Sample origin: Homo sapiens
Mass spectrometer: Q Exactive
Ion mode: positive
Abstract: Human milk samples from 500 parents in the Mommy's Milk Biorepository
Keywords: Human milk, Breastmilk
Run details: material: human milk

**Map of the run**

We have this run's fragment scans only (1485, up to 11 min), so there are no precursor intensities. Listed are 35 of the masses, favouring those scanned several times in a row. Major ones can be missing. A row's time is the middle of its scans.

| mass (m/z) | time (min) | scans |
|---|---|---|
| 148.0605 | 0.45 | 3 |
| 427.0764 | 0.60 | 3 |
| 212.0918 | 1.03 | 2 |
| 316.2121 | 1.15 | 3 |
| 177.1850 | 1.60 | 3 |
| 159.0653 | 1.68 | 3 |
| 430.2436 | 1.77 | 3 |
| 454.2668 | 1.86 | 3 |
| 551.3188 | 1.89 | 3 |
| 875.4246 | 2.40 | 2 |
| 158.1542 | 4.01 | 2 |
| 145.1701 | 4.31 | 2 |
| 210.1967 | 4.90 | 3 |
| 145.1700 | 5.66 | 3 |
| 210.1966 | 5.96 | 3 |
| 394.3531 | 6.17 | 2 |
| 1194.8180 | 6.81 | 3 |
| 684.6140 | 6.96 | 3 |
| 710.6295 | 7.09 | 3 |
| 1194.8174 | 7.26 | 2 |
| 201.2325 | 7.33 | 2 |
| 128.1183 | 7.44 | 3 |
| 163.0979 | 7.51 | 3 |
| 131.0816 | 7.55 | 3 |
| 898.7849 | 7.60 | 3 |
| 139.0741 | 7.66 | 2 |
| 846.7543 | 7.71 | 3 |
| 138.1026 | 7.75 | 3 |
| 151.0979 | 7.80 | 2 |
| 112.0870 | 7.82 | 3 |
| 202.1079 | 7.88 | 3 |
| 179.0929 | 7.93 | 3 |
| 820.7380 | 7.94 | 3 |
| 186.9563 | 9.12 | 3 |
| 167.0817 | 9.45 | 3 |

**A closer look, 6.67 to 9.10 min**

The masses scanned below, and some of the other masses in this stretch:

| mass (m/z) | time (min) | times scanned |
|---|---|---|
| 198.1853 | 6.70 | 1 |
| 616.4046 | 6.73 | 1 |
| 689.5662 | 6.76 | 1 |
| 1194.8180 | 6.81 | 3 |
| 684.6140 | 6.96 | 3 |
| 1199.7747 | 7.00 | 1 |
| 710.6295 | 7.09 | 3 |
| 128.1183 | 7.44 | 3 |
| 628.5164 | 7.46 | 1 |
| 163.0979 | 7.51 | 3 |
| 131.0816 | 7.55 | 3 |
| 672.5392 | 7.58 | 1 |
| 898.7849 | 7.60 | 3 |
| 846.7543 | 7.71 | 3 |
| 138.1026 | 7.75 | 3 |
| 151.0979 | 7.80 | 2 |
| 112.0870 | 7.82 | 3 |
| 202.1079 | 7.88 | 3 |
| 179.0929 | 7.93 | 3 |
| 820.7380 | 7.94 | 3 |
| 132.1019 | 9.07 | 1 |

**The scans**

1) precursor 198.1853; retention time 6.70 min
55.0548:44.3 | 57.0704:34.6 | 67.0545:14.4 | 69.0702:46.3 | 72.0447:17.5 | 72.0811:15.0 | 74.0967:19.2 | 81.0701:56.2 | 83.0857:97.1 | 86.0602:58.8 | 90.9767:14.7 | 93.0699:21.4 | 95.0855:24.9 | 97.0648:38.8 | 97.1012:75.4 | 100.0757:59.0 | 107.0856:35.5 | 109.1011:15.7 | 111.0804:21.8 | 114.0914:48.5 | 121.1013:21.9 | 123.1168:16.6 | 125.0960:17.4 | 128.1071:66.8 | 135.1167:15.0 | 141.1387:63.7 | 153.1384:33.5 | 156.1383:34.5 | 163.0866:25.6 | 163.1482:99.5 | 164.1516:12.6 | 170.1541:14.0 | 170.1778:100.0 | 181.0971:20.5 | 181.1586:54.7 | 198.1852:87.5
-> C12H24NO+; most likely C12H23NO as [M+H]+. No structure assigned. Estimated probability 0.82.
Fragment ions: 55.0548: C4H7+; 57.0704: C4H9+; 67.0545: C5H7+; 69.0702: C5H9+; 72.0447: C3H6NO+; 72.0811: C4H10N+; 74.0967: C4H12N+; 81.0701: C6H9+; 83.0857: C6H11+; 86.0602: C4H8NO+; 93.0699: C7H9+; 95.0855: C7H11+; 97.0648: C6H9O+; 97.1012: C7H13+; 100.0757: C5H10NO+ loss of C7H14; 107.0856: C8H11+; 109.1011: C8H13+ loss of C4H11NO; 111.0804: C7H11O+ loss of C5H13N; 114.0914: C6H12NO+ loss of C6H12; 121.1013: C9H13+; 123.1168: C9H15+ loss of C3H9NO; 125.0960: C8H13O+ loss of C4H11N; 128.1071: C7H14NO+ loss of C5H10; 135.1167: C10H15+; 156.1383: C9H18NO+ loss of C3H6; 163.1482: C12H19+ loss of H2O + NH3; 170.1541: C10H20NO+ loss of C2H4; 181.1586: C12H21O+ loss of NH3; 198.1852: C12H24NO+ (precursor)

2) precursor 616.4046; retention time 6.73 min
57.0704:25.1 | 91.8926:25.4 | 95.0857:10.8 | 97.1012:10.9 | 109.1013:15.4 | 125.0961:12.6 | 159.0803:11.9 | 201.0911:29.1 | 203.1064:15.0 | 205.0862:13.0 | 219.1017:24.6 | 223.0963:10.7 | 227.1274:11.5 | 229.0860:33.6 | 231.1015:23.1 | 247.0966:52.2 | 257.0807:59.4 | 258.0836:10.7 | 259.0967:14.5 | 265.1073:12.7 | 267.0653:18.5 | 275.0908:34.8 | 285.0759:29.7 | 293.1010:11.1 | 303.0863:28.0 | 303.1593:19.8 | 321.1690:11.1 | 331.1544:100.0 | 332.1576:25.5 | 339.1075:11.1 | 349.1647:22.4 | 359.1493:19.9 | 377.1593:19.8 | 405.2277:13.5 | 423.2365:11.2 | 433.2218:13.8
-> Small ions: 159.0803 C11H11O+, 125.0961 C8H13O+, 109.1013 C8H13+, 97.1012 C7H13+, 95.0857 C7H11+. No confident formula. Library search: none.

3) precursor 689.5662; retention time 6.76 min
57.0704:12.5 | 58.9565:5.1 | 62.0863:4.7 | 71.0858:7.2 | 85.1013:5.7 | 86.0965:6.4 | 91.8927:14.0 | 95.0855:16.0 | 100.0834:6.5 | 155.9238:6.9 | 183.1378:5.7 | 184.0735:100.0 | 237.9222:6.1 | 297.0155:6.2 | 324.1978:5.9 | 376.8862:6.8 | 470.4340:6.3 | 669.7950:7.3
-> Small ions: 95.0855 C7H11+, 86.0965 C5H12N+, 85.1013 C6H13+, 71.0858 C5H11+, 57.0704 C4H9+. No confident formula. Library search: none.

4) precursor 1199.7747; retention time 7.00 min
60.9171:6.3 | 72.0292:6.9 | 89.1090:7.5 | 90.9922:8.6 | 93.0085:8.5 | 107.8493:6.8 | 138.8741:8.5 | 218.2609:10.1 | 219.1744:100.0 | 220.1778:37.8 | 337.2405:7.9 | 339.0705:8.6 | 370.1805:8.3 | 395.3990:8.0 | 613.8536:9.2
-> Likely Antioxidant 1010, CC(C)(C)c1cc(CCC(=O)OCC(COC(=O)CCc2cc(C(C)(C)C)c(O)c(C(C)(C)C)c2)(COC(=O)CCc2cc(C(C)(C)C)c(O)c(C(C)(C)C)c2)COC(=O)CCc2cc(C(C)(C)C)c(O)c(C(C)(C)C)c2)cc(C(C)(C)C)c1O (C73H108O12, [M+Na]+). This scan alone may not settle the call. Estimated probability 0.88.
Fragment ions: 219.1744: C15H23O+ from *Cc1cc(C(C)(C)C)c(O)c(C(C)(C)C)c1; 339.0705: C15H15O9+
Possible structures for C73H108O12 [M+Na]+ (probability): Antioxidant 1010, CC(C)(C)c1cc(CCC(=O)OCC(COC(=O)CCc2cc(C(C)(C)C)c(O)c(C(C)(C)C)c2)(COC(=O)CCc2cc(C(C)(C)C)c(O)c(C(C)(C)C)c2)COC(=O)CCc2cc(C(C)(C)C)c(O)c(C(C)(C)C)c2)cc(C(C)(C)C)c1O: 0.88; other: 0.12

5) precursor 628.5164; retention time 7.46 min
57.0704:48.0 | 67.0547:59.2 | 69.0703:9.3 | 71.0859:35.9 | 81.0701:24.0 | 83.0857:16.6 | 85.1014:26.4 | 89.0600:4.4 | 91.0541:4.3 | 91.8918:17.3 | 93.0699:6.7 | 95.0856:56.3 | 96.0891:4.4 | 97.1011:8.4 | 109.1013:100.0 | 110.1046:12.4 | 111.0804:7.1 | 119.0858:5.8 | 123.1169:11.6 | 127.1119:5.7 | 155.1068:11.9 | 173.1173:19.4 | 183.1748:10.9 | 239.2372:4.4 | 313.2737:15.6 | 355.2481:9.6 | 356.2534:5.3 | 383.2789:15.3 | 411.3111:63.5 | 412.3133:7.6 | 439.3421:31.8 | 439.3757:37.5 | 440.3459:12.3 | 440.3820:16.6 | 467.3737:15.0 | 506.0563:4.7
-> Tentative composition C36H70NO7+.
Fragment ions: 57.0704: C4H9+; 67.0547: C5H7+; 69.0703: C5H9+; 71.0859: C5H11+; 81.0701: C6H9+; 83.0857: C6H11+; 85.1014: C6H13+; 91.0541: C7H7+; 93.0699: C7H9+; 95.0856: C7H11+; 97.1011: C7H13+; 109.1013: C8H13+; 111.0804: C7H11O+; 119.0858: C9H11+; 123.1169: C9H15+; 127.1119: C8H15O+; 155.1068: C9H15O2+; 173.1173: C9H17O3+; 183.1748: C12H23O+; 239.2372: C16H31O+; 313.2737: C19H37O3+; 355.2481: C20H35O5+; 383.2789: C22H39O5+; 411.3111: C24H43O5+; 439.3421: C26H47O5+; 467.3737: C28H51O5+

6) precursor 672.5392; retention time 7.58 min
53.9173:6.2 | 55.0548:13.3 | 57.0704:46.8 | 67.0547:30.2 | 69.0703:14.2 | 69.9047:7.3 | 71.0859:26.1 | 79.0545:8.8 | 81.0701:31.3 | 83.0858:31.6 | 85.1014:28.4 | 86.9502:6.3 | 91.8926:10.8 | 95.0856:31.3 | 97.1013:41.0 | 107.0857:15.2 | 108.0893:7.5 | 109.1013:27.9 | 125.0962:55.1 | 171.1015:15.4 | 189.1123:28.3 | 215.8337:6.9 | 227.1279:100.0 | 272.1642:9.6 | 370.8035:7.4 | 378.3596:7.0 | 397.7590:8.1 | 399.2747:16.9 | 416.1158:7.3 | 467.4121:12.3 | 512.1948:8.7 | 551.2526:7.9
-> Tentative composition C38H74NO8+.
Fragment ions: 55.0548: C4H7+; 57.0704: C4H9+; 67.0547: C5H7+; 69.0703: C5H9+; 71.0859: C5H11+; 79.0545: C6H7+; 81.0701: C6H9+; 83.0858: C6H11+; 85.1014: C6H13+; 95.0856: C7H11+; 97.1013: C7H13+; 107.0857: C8H11+; 109.1013: C8H13+; 125.0962: C8H13O+; 171.1015: C9H15O3+; 189.1123: C9H17O4+; 227.1279: C12H19O4+; 272.1642: C17H22NO2+; 399.2747: C22H39O6+

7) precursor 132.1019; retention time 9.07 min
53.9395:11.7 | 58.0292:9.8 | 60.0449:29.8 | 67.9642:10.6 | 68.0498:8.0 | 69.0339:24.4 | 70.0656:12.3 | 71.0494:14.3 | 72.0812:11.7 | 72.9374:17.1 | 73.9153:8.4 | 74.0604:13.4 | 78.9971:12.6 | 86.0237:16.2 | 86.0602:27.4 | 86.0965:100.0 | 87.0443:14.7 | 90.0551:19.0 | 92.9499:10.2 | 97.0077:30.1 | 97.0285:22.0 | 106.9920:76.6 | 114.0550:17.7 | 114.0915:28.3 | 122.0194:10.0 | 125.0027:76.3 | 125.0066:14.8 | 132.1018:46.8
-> C6H14NO2+; most likely C6H13NO2 as [M+H]+. No structure assigned.

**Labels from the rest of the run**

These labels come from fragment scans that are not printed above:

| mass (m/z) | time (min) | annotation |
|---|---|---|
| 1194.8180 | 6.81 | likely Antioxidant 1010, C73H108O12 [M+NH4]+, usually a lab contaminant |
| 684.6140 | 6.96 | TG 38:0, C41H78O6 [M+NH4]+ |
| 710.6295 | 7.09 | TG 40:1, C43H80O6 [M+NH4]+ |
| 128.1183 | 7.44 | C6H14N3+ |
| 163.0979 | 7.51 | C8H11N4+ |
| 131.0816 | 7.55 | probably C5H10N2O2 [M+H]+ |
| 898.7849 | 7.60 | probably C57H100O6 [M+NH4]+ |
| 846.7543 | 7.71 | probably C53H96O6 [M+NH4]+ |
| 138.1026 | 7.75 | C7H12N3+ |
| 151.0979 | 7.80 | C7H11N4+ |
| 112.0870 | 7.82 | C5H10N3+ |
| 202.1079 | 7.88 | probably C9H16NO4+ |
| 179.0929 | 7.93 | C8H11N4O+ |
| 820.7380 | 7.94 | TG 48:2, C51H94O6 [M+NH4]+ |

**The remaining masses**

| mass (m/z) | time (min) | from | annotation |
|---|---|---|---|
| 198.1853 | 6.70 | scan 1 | probably C12H23NO [M+H]+ |
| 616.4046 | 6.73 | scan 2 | unassigned |
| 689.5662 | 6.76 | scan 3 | unassigned |
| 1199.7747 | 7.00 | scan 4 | likely Antioxidant 1010, C73H108O12 [M+Na]+, usually a lab contaminant |
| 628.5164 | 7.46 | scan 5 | tentatively C36H70NO7+ |
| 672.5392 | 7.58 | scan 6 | tentatively C38H74NO8+ |
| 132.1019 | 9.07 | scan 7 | probably C6H13NO2 [M+H]+ |